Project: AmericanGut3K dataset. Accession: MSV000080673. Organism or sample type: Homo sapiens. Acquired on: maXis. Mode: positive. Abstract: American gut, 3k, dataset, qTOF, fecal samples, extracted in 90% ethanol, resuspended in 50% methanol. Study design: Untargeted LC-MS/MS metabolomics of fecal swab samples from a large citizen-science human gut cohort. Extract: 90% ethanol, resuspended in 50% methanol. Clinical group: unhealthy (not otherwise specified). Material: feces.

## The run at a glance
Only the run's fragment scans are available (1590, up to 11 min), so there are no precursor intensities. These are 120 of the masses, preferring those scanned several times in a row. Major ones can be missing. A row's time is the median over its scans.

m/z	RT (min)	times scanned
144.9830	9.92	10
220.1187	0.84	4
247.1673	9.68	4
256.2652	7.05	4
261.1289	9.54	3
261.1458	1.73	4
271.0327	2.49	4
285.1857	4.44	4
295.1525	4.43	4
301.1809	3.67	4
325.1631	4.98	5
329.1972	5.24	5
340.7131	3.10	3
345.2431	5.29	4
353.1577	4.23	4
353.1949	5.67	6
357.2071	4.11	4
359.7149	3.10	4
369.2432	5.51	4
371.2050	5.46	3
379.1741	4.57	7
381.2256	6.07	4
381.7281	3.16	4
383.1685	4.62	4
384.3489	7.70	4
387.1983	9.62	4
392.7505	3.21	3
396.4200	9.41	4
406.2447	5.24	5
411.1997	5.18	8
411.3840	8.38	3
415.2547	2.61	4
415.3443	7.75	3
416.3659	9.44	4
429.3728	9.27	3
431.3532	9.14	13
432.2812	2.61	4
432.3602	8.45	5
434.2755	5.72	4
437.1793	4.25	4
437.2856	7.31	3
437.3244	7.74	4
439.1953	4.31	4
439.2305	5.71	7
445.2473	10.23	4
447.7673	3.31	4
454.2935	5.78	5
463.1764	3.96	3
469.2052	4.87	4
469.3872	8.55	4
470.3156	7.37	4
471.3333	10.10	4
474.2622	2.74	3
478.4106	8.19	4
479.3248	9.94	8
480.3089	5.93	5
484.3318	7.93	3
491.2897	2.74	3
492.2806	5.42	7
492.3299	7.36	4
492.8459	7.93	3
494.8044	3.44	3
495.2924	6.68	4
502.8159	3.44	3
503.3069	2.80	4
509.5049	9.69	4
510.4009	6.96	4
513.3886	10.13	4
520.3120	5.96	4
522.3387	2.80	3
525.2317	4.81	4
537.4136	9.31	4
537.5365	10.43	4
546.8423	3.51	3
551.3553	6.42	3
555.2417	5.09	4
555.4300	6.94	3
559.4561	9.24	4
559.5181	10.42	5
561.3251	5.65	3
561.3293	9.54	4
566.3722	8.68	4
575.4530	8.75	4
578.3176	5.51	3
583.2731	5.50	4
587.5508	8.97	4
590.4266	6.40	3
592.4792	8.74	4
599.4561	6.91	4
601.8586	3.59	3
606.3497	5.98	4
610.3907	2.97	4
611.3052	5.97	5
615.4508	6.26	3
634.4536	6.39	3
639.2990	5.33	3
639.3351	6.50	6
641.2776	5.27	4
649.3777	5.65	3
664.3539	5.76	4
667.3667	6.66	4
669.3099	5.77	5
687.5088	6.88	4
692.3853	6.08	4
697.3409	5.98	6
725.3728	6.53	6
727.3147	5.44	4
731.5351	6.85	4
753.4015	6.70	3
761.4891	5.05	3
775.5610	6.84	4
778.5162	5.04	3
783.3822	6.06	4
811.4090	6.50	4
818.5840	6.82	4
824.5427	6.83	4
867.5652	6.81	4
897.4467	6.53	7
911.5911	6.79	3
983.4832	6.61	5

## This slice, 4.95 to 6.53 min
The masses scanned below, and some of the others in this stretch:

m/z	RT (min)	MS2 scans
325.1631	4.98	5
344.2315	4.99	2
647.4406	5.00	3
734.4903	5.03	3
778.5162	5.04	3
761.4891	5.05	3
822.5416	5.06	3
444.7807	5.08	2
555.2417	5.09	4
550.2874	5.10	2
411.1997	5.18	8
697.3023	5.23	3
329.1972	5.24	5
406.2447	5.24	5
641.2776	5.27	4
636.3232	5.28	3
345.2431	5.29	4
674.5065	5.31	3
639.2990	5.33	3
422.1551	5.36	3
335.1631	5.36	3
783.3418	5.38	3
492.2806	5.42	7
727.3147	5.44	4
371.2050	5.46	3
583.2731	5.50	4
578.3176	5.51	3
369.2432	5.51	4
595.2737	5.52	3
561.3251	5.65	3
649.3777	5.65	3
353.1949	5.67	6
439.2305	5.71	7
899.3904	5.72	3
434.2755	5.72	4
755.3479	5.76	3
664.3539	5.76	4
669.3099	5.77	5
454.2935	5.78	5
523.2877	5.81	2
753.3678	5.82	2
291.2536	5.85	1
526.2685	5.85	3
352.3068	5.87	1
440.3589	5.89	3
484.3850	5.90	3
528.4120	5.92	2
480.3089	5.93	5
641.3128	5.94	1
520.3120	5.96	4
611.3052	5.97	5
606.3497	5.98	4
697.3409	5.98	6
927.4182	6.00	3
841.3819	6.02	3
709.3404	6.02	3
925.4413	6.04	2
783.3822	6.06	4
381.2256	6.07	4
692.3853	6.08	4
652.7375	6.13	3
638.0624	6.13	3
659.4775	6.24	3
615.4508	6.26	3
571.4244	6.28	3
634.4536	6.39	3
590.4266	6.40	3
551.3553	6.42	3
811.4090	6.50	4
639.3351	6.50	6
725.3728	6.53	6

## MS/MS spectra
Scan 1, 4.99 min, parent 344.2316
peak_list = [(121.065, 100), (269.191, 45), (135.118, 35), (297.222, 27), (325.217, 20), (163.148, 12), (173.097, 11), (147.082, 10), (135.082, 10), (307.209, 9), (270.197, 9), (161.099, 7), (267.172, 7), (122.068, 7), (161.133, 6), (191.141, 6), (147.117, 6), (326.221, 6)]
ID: Fragments with one fitting formula: 163.148 C12H19+, 161.133 C12H17+, 147.117 C11H15+, 121.065 C8H9O+.

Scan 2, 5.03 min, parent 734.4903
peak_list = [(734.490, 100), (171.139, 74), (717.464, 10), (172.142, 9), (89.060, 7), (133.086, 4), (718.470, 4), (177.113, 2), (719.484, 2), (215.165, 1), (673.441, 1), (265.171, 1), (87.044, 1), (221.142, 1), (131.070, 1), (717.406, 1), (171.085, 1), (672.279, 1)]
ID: Best ion formula, uncertain: C34H72NO15+. This ion alone may not settle the call.

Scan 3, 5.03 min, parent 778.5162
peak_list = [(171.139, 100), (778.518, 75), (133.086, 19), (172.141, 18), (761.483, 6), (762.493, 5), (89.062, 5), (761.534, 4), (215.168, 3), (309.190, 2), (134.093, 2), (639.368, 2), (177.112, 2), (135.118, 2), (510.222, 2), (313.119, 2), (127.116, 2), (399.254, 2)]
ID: The ion is C36H76NO16+. This ion alone may not settle the call.

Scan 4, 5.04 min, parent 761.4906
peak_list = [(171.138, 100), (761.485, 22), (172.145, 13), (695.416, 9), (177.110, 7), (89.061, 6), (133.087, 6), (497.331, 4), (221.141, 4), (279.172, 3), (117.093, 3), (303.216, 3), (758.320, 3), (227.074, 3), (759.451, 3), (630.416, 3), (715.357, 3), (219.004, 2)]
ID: Best ion formula, uncertain: C36H73O16+. A better scan would help confirm this. (p = 0.82).
Peak formulas, by exact mass:
  761.485 C36H73O16+ precursor
  695.416 C34H63O14+
  497.331 C24H49O10+
  171.138 C10H19O2+
Structure candidates for C36H72O16 [M+H]+, most likely first:
  CCCCC(CC)C(=O)OCCOCCOCCOCCOCCOCCOCCOCCOCCOCCOCCOCCOCCOCCO (11%)
  CCCCCCCC(=O)OCCOCCOCCOCCOCCOCCOCCOCCOCCOCCOCCOCCOCCOCCO (5%)
  none of these (84%)

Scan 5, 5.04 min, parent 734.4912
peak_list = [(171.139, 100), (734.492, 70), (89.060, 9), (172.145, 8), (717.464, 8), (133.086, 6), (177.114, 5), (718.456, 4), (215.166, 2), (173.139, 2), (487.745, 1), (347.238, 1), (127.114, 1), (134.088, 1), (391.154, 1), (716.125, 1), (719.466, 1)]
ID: The ion is C34H72NO15+.

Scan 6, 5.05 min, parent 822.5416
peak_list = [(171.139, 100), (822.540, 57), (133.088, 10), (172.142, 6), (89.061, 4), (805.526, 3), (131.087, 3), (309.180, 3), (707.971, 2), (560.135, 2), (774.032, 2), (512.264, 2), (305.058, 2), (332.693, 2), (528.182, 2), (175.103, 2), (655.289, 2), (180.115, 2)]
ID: Best ion formula, uncertain: C38H80NO17+. This ion alone may not settle the call.

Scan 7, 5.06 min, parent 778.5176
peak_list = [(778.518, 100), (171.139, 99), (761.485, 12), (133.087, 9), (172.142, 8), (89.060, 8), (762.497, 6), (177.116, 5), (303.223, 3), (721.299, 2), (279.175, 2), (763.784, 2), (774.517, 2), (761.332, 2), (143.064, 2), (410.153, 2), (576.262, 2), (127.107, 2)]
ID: Best ion formula, uncertain: C36H76NO16+. This ion alone may not settle the call.

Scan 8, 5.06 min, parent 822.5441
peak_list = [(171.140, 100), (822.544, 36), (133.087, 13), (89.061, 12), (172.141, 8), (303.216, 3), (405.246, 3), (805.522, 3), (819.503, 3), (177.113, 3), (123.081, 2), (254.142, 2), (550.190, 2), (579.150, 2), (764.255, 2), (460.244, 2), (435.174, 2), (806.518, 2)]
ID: Best ion formula, uncertain: C38H80NO17+. This ion alone may not settle the call. Much of the strong signal is not assigned to this ion.

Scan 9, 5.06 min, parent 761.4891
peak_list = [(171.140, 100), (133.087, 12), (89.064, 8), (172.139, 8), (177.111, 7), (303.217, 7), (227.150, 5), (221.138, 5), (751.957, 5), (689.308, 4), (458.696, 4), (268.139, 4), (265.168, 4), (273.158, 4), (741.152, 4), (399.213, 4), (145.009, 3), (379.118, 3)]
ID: Best ion formula, uncertain: C36H73O16+.

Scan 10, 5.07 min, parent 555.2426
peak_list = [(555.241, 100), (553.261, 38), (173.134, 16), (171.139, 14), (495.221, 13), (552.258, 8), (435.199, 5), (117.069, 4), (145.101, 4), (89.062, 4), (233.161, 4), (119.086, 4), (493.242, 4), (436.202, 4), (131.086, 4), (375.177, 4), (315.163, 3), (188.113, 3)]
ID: Best ion formula, uncertain: C25H40NaO12+. A better scan would help confirm this.

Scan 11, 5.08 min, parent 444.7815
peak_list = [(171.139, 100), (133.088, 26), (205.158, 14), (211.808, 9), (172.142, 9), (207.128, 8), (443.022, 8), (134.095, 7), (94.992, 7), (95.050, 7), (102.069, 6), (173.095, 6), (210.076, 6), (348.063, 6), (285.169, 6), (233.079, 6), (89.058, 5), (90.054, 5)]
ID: Fragments with one fitting formula: 171.139 C10H19O2+, 90.054 C3H8NO2+.

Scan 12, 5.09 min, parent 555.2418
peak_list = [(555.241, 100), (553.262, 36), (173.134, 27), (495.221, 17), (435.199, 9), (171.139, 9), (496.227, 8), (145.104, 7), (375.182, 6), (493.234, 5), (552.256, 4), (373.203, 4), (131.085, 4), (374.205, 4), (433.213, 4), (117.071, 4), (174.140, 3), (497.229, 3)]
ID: Best ion formula, uncertain: C25H40NaO12+. This ion alone may not settle the call.

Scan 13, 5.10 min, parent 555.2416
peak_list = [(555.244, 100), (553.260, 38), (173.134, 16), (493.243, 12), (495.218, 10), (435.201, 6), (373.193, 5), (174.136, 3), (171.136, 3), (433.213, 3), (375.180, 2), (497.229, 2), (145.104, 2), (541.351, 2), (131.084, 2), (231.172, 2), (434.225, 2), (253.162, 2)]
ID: Best ion formula, uncertain: C25H40NaO12+. This ion alone may not settle the call.

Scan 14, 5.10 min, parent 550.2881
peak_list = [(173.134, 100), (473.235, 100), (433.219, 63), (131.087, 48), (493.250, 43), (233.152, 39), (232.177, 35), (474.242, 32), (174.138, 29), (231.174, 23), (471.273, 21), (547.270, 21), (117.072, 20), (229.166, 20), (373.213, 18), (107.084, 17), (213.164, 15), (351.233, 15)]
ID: Best ion formula, uncertain: C25H44NO12+. A better scan would help confirm this.

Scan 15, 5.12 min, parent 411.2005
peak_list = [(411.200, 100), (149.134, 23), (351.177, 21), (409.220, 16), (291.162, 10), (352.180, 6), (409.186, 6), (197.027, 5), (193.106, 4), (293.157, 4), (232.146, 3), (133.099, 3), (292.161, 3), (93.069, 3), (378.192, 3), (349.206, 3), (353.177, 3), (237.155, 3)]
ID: Best ion formula, uncertain: C19H32NaO8+. A better scan would help confirm this.

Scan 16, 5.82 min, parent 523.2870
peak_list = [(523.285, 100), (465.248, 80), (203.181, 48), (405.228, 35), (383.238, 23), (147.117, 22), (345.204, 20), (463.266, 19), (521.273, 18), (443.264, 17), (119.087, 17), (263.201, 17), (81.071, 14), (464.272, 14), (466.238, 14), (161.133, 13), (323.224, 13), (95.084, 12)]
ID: C26H44NaO9+; most likely C26H44O9 as [M+Na]+. No structure assigned.

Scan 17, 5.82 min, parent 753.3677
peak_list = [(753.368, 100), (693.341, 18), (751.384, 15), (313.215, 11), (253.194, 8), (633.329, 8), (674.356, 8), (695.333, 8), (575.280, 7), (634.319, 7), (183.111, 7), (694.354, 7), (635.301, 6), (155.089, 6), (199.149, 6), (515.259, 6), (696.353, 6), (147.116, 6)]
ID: Best ion formula, uncertain: C36H58NaO15+. A better scan would help confirm this. (p = 0.71).
Peak formulas, by exact mass:
  753.368 C36H58NaO15+ precursor
  693.341 C34H54NaO13+ loss of C2H4O2
  633.329 C34H49O11+
  575.280 C29H44NaO10+
  515.259 C27H40NaO8+
  313.215 C21H29O2+
  253.194 C19H25+
  147.116 C11H15+

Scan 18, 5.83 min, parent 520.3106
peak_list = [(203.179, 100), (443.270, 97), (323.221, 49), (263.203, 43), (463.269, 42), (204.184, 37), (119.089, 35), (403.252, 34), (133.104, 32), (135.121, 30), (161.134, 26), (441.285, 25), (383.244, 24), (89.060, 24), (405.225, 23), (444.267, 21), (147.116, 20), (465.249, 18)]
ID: The ion is C25H46NO10+. A better scan would help confirm this.

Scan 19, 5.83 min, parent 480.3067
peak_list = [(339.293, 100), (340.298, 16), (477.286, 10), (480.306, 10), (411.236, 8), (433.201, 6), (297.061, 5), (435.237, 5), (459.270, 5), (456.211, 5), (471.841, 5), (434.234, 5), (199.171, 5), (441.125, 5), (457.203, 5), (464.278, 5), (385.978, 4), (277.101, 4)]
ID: Best ion formula, uncertain: C23H47NO7P+.

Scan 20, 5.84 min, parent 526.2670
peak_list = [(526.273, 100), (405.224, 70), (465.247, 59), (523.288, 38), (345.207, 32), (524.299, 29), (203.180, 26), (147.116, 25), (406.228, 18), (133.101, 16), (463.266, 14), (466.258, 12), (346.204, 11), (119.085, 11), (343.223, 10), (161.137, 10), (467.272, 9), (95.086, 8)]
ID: Mass differences fit C6H12O6 to 346.204. Fragments with one fitting formula: 147.116 C11H15+, 119.085 C9H11+.

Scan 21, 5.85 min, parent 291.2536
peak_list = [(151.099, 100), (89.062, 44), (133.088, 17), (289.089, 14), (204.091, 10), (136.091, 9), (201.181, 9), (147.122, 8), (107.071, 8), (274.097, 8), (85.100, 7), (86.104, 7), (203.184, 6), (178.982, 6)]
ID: The ion is C16H35O4+. A better scan would help confirm this. Much of the strong signal is not assigned to this ion.

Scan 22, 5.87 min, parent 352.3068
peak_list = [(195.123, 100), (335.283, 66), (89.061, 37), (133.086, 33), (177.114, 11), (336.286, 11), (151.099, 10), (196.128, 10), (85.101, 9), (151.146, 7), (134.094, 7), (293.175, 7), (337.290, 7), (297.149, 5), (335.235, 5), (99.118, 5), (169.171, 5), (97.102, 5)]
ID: Best ion formula, uncertain: C18H42NO5+. A better scan would help confirm this. (p = 0.72).
Peak formulas, by exact mass:
  195.123 C8H19O5+
  85.101 C6H13+
Structure candidates for C18H38O5 [M+NH4]+, most likely first:
  2-[2-[2-(2-decoxyethoxy)ethoxy]ethoxy]ethanol, CCCCCCCCCCOCCOCCOCCOCCO (27%)
  none of these (73%)

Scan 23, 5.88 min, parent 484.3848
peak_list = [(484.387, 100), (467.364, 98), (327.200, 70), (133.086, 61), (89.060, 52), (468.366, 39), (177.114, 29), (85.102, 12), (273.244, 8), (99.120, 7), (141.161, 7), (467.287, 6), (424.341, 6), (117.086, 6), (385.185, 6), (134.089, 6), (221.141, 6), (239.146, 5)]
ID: Fragments with one fitting formula: 89.060 C4H9O2+.

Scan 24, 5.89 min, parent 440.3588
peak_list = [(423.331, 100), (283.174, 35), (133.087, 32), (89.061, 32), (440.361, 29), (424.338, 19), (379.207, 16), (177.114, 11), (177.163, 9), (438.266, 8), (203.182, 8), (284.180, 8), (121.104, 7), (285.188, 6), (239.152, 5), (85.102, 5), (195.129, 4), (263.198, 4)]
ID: C22H50NO7+; most likely C22H46O7 as [M+NH4]+. No structure assigned. A better scan would help confirm this. (p = 0.90).
Peak formulas, by exact mass:
  440.361 C22H50NO7+ precursor
  423.331 C22H47O7+ loss of NH3
  283.174 C12H27O7+
  177.163 C13H21+
  177.114 C11H15NO+•
  85.102 C6H13+
Structure candidates for C22H46O7 [M+NH4]+, most likely first:
  CCCCCCCCCCOCCOCCOCCOCCOCCOCCO (37%)
  CCCCCCCCC(C)OCCOCCOCCOCCOCCOCCO (in silico) (4%)
  CCCCCC(CCC)COCCOCCOCCOCCOCCOCCO (4%)
  none of these (55%)

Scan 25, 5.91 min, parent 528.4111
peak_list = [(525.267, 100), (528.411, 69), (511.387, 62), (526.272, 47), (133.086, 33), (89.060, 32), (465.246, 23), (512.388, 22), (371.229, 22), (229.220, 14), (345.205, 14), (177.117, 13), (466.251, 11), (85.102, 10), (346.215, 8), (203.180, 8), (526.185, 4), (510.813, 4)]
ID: Best ion formula, uncertain: C26H58NO9+. A better scan would help confirm this.

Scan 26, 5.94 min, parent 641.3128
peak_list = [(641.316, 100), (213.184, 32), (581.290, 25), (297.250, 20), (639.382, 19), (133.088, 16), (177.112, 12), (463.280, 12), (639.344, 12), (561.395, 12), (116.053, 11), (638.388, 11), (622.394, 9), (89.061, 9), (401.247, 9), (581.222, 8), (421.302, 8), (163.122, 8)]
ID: Mass differences fit C2H4O2 to 581.290.

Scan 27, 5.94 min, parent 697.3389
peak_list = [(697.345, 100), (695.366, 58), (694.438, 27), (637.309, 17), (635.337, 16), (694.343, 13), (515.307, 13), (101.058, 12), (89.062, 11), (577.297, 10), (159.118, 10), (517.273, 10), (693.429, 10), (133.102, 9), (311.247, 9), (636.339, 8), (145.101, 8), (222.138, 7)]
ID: Mass differences fit C6H12O6 to 517.273. Fragments with one fitting formula: 145.101 C11H13+.

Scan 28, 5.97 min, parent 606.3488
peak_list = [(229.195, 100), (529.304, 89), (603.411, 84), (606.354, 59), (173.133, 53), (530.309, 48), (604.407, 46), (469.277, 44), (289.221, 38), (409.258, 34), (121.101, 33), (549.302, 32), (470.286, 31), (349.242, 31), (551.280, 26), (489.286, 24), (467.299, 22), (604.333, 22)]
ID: Fragments with one fitting formula: 173.133 C13H17+, 121.101 C9H13+.

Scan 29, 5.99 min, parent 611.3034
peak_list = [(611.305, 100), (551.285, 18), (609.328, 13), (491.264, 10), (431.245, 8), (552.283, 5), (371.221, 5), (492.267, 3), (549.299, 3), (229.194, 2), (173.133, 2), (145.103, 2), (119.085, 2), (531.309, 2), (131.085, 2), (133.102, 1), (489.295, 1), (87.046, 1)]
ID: C29H48NaO12+; most likely C29H48O12 as [M+Na]+. No structure assigned. A better scan would help confirm this. (p = 0.79).
Peak formulas, by exact mass:
  611.305 C29H48NaO12+ precursor
  549.299 C28H46NaO9+ loss of CH2O3
  491.264 C27H39O8+
  431.245 C18H39O11+
  371.221 C21H32NaO4+
  229.194 C17H25+
  173.133 C13H17+
  131.085 C10H11+
  119.085 C9H11+

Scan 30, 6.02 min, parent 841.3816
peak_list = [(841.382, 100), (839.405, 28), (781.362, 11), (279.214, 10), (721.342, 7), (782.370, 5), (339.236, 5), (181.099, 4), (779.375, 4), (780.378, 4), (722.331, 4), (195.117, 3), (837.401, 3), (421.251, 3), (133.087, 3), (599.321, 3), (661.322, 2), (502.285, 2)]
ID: Best ion formula, uncertain: C41H54N8NaO10+. A better scan would help confirm this. (p = 0.66).
Peak formulas, by exact mass:
  841.382 C41H54N8NaO10+ precursor
  781.362 C39H50N8NaO8+ loss of C2H4O2
  722.331 C39H44N7O7+
  195.117 C15H15+

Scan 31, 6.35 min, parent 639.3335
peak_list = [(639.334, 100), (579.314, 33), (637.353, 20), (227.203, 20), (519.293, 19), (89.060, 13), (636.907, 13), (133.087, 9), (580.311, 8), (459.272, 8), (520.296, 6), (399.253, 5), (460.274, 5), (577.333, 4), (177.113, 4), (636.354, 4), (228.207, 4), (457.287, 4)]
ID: Best ion formula, uncertain: C31H52NaO12+. A better scan would help confirm this. (p = 0.74).
Peak formulas, by exact mass:
  639.334 C31H52NaO12+ precursor
  579.314 C29H48NaO10+ loss of C2H4O2
  577.333 C30H50NaO9+ loss of CH2O3
  459.272 C25H40NaO6+
  177.113 C8H17O4+
  89.060 C4H9O2+

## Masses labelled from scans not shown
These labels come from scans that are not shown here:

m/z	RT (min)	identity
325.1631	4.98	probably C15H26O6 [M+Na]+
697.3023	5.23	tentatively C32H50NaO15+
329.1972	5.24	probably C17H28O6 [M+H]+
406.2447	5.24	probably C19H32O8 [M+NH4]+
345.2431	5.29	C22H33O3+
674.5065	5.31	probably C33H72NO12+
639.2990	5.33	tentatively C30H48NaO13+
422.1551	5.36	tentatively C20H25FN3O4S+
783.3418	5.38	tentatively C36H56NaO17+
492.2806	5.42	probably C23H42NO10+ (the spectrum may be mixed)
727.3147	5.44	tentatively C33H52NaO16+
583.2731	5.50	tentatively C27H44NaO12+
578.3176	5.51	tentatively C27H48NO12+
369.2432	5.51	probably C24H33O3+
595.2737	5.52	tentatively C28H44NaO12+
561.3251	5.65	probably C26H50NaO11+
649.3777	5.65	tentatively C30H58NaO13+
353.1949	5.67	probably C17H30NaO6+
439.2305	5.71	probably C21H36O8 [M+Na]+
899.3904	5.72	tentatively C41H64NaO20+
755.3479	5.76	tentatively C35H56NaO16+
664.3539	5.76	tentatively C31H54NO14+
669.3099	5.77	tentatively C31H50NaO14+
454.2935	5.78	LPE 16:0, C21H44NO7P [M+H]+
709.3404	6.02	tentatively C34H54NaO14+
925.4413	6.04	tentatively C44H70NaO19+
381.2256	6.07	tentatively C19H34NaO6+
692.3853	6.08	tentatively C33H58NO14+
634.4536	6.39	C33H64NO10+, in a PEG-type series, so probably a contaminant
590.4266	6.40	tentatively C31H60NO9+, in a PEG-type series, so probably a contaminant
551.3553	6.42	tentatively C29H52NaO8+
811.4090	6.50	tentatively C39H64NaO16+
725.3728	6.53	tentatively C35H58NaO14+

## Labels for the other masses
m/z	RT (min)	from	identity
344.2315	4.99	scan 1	no label
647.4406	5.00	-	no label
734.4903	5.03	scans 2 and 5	tentatively C34H72NO15+, in a PEG-type series, so probably a contaminant
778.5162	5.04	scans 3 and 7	probably C36H76NO16+, in a PEG-type series, so probably a contaminant
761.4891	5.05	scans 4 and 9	tentatively C36H73O16+
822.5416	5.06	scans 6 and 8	tentatively C38H80NO17+, in a PEG-type series, so probably a contaminant
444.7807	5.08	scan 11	no label
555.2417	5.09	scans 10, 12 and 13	tentatively C25H40NaO12+
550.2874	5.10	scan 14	tentatively C25H44NO12+
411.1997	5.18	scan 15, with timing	probably [M+Na]+ of the molecule that gives 406.2447 (C19H32O8)
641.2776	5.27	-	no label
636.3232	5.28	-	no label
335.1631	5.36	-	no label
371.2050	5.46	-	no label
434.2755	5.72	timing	probably [M+NH4]+ of the molecule that gives 439.2305 (C21H36O8)
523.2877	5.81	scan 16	probably C26H44O9 [M+Na]+
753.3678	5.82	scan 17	tentatively C36H58NaO15+
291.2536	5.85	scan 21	probably C16H35O4+ (the spectrum may be mixed)
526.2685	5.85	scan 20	no label
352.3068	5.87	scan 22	tentatively C18H42NO5+
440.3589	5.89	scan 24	probably C22H46O7 [M+NH4]+
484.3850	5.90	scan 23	no label
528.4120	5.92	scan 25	tentatively C26H58NO9+
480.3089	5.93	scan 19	tentatively C23H47NO7P+
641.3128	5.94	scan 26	no label
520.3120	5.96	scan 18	probably C25H46NO10+
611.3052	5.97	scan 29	probably C29H48O12 [M+Na]+
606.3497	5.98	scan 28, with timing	probably [M+NH4]+ of the molecule that gives 611.3052 (C29H48O12)
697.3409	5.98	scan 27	no label
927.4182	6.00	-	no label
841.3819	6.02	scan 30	tentatively C41H54N8NaO10+
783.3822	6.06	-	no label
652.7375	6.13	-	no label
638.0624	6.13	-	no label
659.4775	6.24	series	likely a PEG-type polymer or detergent, in a series with steps of C2H4O
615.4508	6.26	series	likely a PEG-type polymer or detergent, in a series with steps of C2H4O
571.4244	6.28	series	likely a PEG-type polymer or detergent, in a series with steps of C2H4O
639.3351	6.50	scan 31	tentatively C31H52NaO12+

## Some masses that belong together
- At 5.24 min, 2 masses probably come from one molecule, C19H32O8: 406.2447 [M+NH4]+ and 411.1997 [M+Na]+.
- At 5.71 min, 2 masses probably come from one molecule, C21H36O8: 439.2305 [M+Na]+ and 434.2755 [M+NH4]+.
- At 5.97 min, 2 masses probably come from one molecule, C29H48O12: 611.3052 [M+Na]+ and 606.3497 [M+NH4]+.